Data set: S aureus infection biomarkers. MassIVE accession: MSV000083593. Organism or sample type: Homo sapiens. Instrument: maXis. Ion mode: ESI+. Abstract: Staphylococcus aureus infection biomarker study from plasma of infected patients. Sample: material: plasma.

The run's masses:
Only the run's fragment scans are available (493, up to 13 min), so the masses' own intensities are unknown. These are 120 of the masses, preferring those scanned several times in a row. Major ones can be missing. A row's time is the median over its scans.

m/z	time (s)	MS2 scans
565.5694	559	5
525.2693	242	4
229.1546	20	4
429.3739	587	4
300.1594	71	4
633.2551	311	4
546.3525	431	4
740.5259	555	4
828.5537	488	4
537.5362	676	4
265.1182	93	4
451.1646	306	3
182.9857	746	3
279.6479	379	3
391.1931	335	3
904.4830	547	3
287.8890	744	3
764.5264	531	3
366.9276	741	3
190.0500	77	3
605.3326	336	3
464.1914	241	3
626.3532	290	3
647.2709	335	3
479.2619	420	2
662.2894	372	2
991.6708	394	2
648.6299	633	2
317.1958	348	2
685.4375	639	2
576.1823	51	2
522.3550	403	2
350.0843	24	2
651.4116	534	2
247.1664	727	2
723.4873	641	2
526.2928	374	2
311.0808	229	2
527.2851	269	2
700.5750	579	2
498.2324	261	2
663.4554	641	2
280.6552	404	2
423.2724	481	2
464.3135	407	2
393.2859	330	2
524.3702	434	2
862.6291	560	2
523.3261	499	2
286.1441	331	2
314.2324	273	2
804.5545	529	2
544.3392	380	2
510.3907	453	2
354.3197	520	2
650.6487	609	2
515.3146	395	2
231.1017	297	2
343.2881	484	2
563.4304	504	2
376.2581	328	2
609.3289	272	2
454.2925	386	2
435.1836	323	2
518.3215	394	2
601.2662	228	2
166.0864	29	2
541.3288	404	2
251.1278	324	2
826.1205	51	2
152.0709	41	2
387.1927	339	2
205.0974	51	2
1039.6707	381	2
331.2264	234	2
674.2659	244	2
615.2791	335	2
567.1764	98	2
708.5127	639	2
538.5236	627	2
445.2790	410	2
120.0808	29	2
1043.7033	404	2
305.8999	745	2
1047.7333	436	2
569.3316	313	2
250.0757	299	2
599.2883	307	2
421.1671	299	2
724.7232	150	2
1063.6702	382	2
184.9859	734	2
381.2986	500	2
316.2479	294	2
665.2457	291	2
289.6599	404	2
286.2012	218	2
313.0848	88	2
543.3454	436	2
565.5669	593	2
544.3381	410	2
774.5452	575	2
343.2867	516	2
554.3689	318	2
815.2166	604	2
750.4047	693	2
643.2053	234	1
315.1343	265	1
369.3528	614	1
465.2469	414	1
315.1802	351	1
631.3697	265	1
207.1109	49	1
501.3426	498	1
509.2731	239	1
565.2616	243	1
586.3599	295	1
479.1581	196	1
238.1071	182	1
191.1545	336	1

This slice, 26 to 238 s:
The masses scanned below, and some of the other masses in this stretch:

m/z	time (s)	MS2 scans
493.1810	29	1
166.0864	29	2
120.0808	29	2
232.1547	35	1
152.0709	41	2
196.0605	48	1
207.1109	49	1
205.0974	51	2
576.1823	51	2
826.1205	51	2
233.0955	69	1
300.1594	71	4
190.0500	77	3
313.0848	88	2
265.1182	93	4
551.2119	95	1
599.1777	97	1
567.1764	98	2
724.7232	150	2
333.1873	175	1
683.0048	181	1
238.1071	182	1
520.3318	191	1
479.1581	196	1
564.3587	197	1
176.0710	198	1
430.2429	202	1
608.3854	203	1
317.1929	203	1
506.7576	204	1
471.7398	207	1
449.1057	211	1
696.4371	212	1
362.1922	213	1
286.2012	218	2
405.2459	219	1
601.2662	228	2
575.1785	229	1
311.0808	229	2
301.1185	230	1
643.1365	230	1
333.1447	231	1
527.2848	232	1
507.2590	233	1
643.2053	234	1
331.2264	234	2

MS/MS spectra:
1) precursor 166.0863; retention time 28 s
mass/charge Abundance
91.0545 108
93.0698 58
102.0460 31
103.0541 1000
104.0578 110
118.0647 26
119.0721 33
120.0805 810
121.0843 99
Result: Composition C9H12NO2+; not identified further. (p = 1.00).
Peak assignments:
- m/z 120.0805 C8H10N+ (CH2O2 lost)
- m/z 103.0541 C8H7+ (CH5NO2 lost)
- m/z 93.0698 C7H9+ (C2H3NO2 lost)
- m/z 91.0545 C7H7+ (C2H5NO2 lost)

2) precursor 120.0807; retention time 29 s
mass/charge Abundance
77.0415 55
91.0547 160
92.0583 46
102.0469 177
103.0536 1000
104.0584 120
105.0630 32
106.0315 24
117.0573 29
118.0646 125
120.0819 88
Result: Composition C8H10N+; not identified further. (p = 1.00).
Peak assignments:
- m/z 120.0819 C8H10N+ (precursor)
- m/z 103.0536 C8H7+ (NH3 lost)
- m/z 102.0469 C8H6+•
- m/z 91.0547 C7H7+ (CH3N lost)

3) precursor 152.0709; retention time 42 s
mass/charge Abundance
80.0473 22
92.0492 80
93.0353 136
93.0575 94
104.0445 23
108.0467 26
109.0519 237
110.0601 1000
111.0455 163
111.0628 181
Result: [M+H]+ of C8H9NO2: Acetaminophen, CC(=O)Nc1ccc(O)cc1. (p = 0.95).
Structure candidates for C8H9NO2 [M+H]+, most likely first:
- Acetaminophen, CC(=O)Nc1ccc(O)cc1, p=0.95
- not listed, p=0.05
Peak assignments:
- m/z 110.0601 C6H8NO+ (C2H2O lost)
- m/z 109.0519 C6H7NO+•
- m/z 92.0492 C6H6N+ (C2H4O2 lost)

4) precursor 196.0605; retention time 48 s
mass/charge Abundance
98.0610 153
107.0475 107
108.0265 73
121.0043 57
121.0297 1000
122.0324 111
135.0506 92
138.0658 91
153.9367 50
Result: Tentatively m-Hydroxyhippuric acid, O=C(O)CNC(=O)c1cccc(O)c1 or a related isomer (C9H9NO4, [M+H]+). A better scan would help confirm this. (p = 0.52).
Peak assignments:
- m/z 121.0297 C7H5O2+ (C2H5NO2 lost)
- m/z 98.0610 C5H8NO+ (C4H2O3 lost)

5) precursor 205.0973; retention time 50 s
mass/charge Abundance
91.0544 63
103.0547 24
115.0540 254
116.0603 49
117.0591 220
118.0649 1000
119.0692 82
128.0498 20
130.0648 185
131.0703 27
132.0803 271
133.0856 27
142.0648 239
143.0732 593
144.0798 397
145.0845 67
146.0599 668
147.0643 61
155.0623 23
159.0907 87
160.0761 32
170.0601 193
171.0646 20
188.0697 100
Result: Tryptophan, C11H12N2O2, [M+H]+, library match (level 2). SMILES NC(Cc1c[nH]c2ccccc12)C(=O)O.
Peak assignments:
- m/z 170.0601 C11H8NO+ (H2O + NH3 lost)
- m/z 146.0599 C9H8NO+ (C2H5NO lost)
- m/z 143.0732 C10H9N+•
- m/z 142.0648 C10H8N+ (CH5NO2 lost)
- m/z 132.0803 C9H10N+ (C2H3NO2 lost)
- m/z 130.0648 C9H8N+ indolylmethyl (quinolinium)
- m/z 118.0649 C8H8N+ (C3H5NO2 lost)
- m/z 115.0540 C9H7+ (C2H6N2O2 lost)
- m/z 91.0544 C7H7+

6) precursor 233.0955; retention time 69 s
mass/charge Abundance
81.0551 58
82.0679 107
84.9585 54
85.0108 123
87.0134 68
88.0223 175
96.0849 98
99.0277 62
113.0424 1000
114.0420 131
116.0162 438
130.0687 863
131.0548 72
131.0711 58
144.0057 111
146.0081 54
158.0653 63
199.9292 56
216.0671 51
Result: Best ion formula, uncertain: C9H17N2O3S+. (p = 0.89).
Peak assignments:
- m/z 130.0687 C6H12NS+
- m/z 116.0162 C4H6NOS+
- m/z 113.0424 C6H9S+
- m/z 88.0223 C3H6NS+
- m/z 85.0108 C4H5S+

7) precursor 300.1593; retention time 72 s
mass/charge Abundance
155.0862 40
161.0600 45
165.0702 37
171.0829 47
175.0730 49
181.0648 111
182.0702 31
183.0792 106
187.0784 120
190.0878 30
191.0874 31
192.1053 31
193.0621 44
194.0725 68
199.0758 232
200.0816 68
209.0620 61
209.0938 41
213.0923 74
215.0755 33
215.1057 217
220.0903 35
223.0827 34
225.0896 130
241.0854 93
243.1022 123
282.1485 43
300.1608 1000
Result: Composition C18H22NO3+; not identified further. A better scan would help confirm this.

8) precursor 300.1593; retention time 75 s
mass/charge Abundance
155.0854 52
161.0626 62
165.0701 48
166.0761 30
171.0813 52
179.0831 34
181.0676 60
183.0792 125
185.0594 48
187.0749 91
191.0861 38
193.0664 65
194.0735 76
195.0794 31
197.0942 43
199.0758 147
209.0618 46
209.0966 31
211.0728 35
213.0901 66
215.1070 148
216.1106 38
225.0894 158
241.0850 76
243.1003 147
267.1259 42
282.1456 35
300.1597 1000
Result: [M+H]+, C18H21NO3, COc1ccc2c3c1OC1C(O)C=CC4C(C2)N(C)CCC341, Codeine [level 2].
Peak assignments:
- m/z 300.1597 C18H22NO3+ (precursor)
- m/z 267.1259 C17H17NO2+•
- m/z 241.0850 C15H13O3+ (C3H9N lost)
- m/z 215.1070 C14H15O2+ (C4H7NO lost)
- m/z 213.0901 C14H13O2+ (C4H9NO lost)
- m/z 209.0966 C15H13O+ (C3H9NO2 lost)
- m/z 199.0758 C13H11O2+
- m/z 194.0735 C14H10O+•
- m/z 191.0861 C15H11+
- m/z 187.0749 C12H11O2+
- m/z 185.0594 C12H9O2+
- m/z 171.0813 C12H11O+
- m/z 165.0701 C13H9+
- m/z 155.0854 C12H11+

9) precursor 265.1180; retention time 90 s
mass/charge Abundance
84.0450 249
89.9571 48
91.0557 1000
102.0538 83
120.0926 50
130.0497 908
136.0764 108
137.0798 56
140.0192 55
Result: Phenylacetylglutamine, C13H16N2O4, [M+H]+, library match (level 2). SMILES NC(=O)CCC(NC(=O)Cc1ccccc1)C(=O)O.
Peak assignments:
- m/z 136.0764 C8H10NO+
- m/z 130.0497 C5H8NO3+
- m/z 84.0450 C4H6NO+

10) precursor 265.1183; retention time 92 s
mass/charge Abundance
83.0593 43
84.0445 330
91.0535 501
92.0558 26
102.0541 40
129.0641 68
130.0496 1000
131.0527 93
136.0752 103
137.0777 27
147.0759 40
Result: Neutral formula C13H16N2O4 ([M+H]+); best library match Phenylacetylglutamine, SMILES NC(=O)CCC(NC(=O)Cc1ccccc1)C(=O)O. (Organic acids and derivatives / Carboxylic acids and derivatives).
Peak assignments:
- m/z 147.0759 C5H11N2O3+
- m/z 136.0752 C8H10NO+
- m/z 130.0496 C5H8NO3+
- m/z 91.0535 C7H7+ benzyl/tropylium
- m/z 84.0445 C4H6NO+

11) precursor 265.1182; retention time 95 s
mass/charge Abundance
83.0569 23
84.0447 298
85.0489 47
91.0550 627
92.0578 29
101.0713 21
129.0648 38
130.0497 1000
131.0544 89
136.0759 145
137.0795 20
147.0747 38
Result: C13H16N2O4, seen as [M+H]+. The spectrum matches Phenylacetylglutamine, c1ccc(CC(=O)NC(CCC(N)=O)C(=O)O)cc1 (MSI level 2).
Peak assignments:
- m/z 136.0759 C8H10NO+
- m/z 130.0497 C5H8NO3+
- m/z 101.0713 C4H9N2O+
- m/z 91.0550 C7H7+ benzyl/tropylium
- m/z 84.0447 C4H6NO+

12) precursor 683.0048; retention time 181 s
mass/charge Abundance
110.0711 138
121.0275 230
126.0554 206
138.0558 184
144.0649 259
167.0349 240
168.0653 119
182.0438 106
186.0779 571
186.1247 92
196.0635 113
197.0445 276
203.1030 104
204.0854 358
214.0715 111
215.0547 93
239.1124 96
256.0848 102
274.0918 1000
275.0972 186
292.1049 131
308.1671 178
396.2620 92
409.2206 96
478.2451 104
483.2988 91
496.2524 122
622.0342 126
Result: Low-mass fragments fit 138.0558 C7H8NO2+, 110.0711 C5H8N3+. Formula: undetermined. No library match.

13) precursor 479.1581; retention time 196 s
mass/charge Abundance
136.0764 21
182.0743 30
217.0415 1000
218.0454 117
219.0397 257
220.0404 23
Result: Ranked ion formulas (unconfirmed): C22H28N2O8P+, score 0.09. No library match.

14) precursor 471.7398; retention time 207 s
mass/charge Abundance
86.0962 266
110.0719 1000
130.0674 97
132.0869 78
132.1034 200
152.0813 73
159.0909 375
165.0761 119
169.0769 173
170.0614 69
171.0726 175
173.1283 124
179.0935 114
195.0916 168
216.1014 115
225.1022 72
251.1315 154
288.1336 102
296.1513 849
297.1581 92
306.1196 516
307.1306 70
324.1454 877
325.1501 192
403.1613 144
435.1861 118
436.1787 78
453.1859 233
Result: Low-mass fragments fit 86.0962 C5H12N+. Commonly read as 86.0962 (leucine or isoleucine immonium), though other structures fit. Formula: undetermined. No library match.

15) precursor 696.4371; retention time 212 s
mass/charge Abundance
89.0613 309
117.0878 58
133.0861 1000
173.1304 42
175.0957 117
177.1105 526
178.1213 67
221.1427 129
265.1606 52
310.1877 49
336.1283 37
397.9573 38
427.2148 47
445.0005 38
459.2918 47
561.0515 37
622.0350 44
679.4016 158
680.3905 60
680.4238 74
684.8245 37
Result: [M+NH4]+ of C30H62O16, probably HO-PEG15-OH, OCCOCCOCCOCCOCCOCCOCCOCCOCCOCCOCCOCCOCCOCCOCCO. (p = 0.74). Likely class: Organooxygen compounds.
Structure candidates for C30H62O16 [M+NH4]+, most likely first:
- HO-PEG15-OH, OCCOCCOCCOCCOCCOCCOCCOCCOCCOCCOCCOCCOCCOCCOCCO, p=0.74
- not listed, p=0.26
Peak assignments:
- m/z 310.1877 C13H28NO7+
- m/z 265.1606 C19H21O+
- m/z 221.1427 C13H19NO2+•
- m/z 133.0861 C6H13O3+

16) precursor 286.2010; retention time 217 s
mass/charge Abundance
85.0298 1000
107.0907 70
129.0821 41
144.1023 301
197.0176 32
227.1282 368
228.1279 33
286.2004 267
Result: Fragments are those of a acylcarnitine. Mass fits CAR 8:1, C15H27NO4, as [M+H]+.
Peak assignments:
- m/z 286.2004 C15H28NO4+ (precursor)
- m/z 227.1282 C12H19O4+ (C3H9N lost)
- m/z 144.1023 C7H14NO2+

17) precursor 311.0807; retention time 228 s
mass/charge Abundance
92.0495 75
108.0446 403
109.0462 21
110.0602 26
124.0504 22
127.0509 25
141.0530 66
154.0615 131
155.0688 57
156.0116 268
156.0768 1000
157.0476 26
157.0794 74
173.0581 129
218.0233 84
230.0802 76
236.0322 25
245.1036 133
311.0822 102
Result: [M+H]+ of C12H14N4O4S, probably Sulfadimethoxine, COc1cc(NS(=O)(=O)c2ccc(N)cc2)nc(OC)n1. (p = 0.78).
Structure candidates for C12H14N4O4S [M+H]+, most likely first:
- Sulfadimethoxine, COc1cc(NS(=O)(=O)c2ccc(N)cc2)nc(OC)n1, p=0.78
- sulphamoprine, COc1cc(OC)nc(NS(=O)(=O)c2ccc(N)cc2)n1, p=0.09
- Sulfadoxine, COc1ncnc(NS(=O)(=O)c2ccc(N)cc2)c1OC, p=0.05
- not listed, p=0.08
Peak assignments:
- m/z 311.0822 C12H15N4O4S+ (precursor)
- m/z 245.1036 C12H13N4O2+ (H2O2S lost)
- m/z 218.0233 C6H8N3O4S+ (C6H7N lost)
- m/z 173.0581 C9H7N3O+•
- m/z 156.0768 C6H10N3O2+
- m/z 156.0116 C6H6NO2S+
- m/z 154.0615 C6H8N3O2+
- m/z 108.0446 C6H6NO+
- m/z 92.0495 C6H6N+

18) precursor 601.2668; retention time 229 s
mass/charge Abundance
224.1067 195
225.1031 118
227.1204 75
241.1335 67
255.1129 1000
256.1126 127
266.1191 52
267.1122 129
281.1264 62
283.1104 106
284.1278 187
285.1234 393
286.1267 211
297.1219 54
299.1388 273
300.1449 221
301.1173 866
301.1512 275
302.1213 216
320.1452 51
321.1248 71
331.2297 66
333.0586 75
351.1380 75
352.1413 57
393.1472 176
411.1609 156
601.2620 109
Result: Ion C33H37N4O7+, likely [M+H]+ of C33H36N4O7; structure open. (p = 0.95). Likely class: Tetrapyrroles and derivatives.
Peak assignments:
- m/z 601.2620 C33H37N4O7+ (precursor)
- m/z 411.1609 C27H23O4+
- m/z 352.1413 C17H22NO7+
- m/z 351.1380 C25H19O2+
- m/z 321.1248 C19H17N2O3+
- m/z 301.1512 C12H21N4O5+
- m/z 301.1173 C16H17N2O4+
- m/z 300.1449 C14H22NO6+
- m/z 299.1388 C17H19N2O3+
- m/z 286.1267 C11H18N4O5+•
- m/z 285.1234 C16H17N2O3+
- m/z 284.1278 C17H18NO3+
- m/z 283.1104 C19H13N3+•
- m/z 267.1122 C16H15N2O2+
- m/z 266.1191 C17H16NO2+
- m/z 256.1126 C19H14N+
- m/z 255.1129 C15H15N2O2+
- m/z 241.1335 C15H17N2O+
- m/z 225.1031 C14H13N2O+
- m/z 224.1067 C15H14NO+

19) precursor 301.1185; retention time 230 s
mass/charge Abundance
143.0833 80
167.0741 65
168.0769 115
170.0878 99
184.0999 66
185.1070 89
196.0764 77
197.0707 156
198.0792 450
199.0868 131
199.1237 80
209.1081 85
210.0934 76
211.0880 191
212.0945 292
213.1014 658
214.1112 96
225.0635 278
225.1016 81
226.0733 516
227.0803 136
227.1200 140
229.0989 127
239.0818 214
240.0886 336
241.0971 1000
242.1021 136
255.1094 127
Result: Ion C16H17N2O4+, likely [M+H]+ of C16H16N2O4; structure open. (p = 0.76).
Peak assignments:
- m/z 241.0971 C14H13N2O2+ (C2H4O2 lost)
- m/z 240.0886 C14H12N2O2+•
- m/z 239.0818 C14H11N2O2+ (C2H6O2 lost)
- m/z 229.0989 C13H13N2O2+ (C3H4O2 lost)
- m/z 226.0733 C13H10N2O2+•
- m/z 225.1016 C14H13N2O+ (C2H4O3 lost)
- m/z 213.1014 C13H13N2O+ (C3H4O3 lost)
- m/z 212.0945 C13H12N2O+•
- m/z 211.0880 C13H11N2O+ (C3H6O3 lost)
- m/z 209.1081 C14H13N2+ (C2H4O4 lost)
- m/z 199.1237 C13H15N2+
- m/z 199.0868 C12H11N2O+
- m/z 198.0792 C12H10N2O+•
- m/z 197.0707 C12H9N2O+
- m/z 196.0764 C13H10NO+
- m/z 185.1070 C12H13N2+

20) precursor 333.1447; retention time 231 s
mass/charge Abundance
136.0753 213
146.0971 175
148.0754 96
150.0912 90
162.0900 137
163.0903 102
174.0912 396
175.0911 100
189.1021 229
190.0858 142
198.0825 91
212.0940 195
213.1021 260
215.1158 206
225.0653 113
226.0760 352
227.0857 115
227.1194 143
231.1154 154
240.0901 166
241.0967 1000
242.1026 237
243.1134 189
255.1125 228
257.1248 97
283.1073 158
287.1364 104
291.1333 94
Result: Best ion formula, uncertain: C17H21N2O5+. (p = 0.69).
Peak assignments:
- m/z 291.1333 C15H19N2O4+ (C2H2O lost)
- m/z 283.1073 C16H15N2O3+
- m/z 255.1125 C15H15N2O2+ (C2H6O3 lost)
- m/z 243.1134 C14H15N2O2+ (C3H6O3 lost)
- m/z 241.0967 C14H13N2O2+ (C3H8O3 lost)
- m/z 240.0901 C14H12N2O2+•
- m/z 227.1194 C14H15N2O+
- m/z 213.1021 C13H13N2O+
- m/z 212.0940 C13H12N2O+•
- m/z 190.0858 C11H12NO2+
- m/z 189.1021 C11H13N2O+
- m/z 174.0912 C11H12NO+
- m/z 150.0912 C9H12NO+
- m/z 148.0754 C9H10NO+
- m/z 146.0971 C10H12N+
- m/z 136.0753 C8H10NO+

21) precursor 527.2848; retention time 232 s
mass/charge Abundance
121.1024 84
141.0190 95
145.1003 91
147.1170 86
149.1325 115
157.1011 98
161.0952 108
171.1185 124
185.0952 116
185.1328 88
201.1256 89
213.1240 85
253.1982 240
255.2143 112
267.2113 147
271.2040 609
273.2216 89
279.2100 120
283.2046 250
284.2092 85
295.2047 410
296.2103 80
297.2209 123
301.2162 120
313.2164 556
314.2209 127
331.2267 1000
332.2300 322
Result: Ion C27H43O10+, likely [M+H]+ of C27H42O10; structure open. A better scan would help confirm this. (p = 0.73).
Peak assignments:
- m/z 331.2267 C21H31O3+
- m/z 313.2164 C21H29O2+
- m/z 301.2162 C20H29O2+
- m/z 297.2209 C21H29O+
- m/z 283.2046 C20H27O+
- m/z 279.2100 C21H27+
- m/z 273.2216 C19H29O+
- m/z 267.2113 C20H27+
- m/z 185.1328 C14H17+
- m/z 157.1011 C12H13+
- m/z 149.1325 C11H17+
- m/z 147.1170 C11H15+
- m/z 141.0190 C6H5O4+
- m/z 121.1024 C9H13+

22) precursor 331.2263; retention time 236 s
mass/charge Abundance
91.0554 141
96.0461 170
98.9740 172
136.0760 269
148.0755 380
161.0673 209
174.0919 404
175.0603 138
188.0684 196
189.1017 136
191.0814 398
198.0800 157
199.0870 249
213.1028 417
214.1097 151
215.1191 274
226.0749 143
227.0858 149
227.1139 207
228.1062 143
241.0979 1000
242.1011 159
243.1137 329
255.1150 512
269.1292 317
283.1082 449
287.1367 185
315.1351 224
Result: Best ion formula, uncertain: C21H31O3+. A better scan would help confirm this. Much of the strong signal is not assigned to this ion.

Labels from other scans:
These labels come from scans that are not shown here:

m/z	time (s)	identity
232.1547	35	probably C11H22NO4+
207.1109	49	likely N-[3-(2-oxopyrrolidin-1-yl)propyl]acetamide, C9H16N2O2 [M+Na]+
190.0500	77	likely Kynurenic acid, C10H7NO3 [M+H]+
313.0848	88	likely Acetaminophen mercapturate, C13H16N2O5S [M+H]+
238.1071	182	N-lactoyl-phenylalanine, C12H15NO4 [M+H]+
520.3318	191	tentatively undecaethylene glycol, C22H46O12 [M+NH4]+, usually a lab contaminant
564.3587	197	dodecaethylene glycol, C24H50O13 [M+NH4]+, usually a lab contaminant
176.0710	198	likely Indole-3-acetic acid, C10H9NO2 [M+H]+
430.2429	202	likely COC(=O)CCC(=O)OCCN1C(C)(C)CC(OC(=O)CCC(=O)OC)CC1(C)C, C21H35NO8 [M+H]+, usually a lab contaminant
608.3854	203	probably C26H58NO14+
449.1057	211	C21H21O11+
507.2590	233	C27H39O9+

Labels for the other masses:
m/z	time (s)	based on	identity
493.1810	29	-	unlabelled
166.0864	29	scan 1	C9H12NO2+
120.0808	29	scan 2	C8H10N+
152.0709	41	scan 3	Acetaminophen, C8H9NO2 [M+H]+
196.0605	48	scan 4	tentatively m-Hydroxyhippuric acid or an isomer, C9H9NO4 [M+H]+
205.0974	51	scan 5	putatively Tryptophan, C11H12N2O2 [M+H]+
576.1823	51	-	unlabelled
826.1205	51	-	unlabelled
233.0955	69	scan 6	tentatively C9H17N2O3S+
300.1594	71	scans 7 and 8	putatively Codeine, C18H21NO3 [M+H]+
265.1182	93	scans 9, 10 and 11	putatively Phenylacetylglutamine, C13H16N2O4 [M+H]+
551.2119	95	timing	probably [2M+Na]+ of the molecule that gives 265.1182 (putatively Phenylacetylglutamine)
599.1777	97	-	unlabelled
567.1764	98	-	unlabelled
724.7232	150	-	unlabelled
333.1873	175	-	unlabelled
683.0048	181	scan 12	unlabelled
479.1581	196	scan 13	unlabelled
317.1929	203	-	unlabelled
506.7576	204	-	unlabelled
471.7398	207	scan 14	unlabelled
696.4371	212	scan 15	likely HO-PEG15-OH, C30H62O16 [M+NH4]+, usually a lab contaminant
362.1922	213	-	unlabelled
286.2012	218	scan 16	CAR 8:1, C15H27NO4 [M+H]+
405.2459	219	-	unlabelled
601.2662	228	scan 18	probably C33H36N4O7 [M+H]+
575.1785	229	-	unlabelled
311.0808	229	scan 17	likely Sulfadimethoxine, C12H14N4O4S [M+H]+, often an added standard
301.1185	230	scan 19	probably C16H16N2O4 [M+H]+
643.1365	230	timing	probably [2M+Na]+ of the molecule that gives 311.0808 (likely Sulfadimethoxine), often an added standard
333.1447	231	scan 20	tentatively C17H21N2O5+
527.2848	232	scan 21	probably C27H42O10 [M+H]+
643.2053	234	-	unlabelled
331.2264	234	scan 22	tentatively C21H31O3+ (the spectrum may be mixed)

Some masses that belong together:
- At 93 s, 2 masses probably come from one molecule, putatively Phenylacetylglutamine (C13H16N2O4): 265.1182 [M+H]+ and 551.2119 [2M+Na]+.
- At 229 s, 2 masses probably come from one molecule, likely Sulfadimethoxine (C12H14N4O4S), often an added standard: 311.0808 [M+H]+ and 643.1365 [2M+Na]+.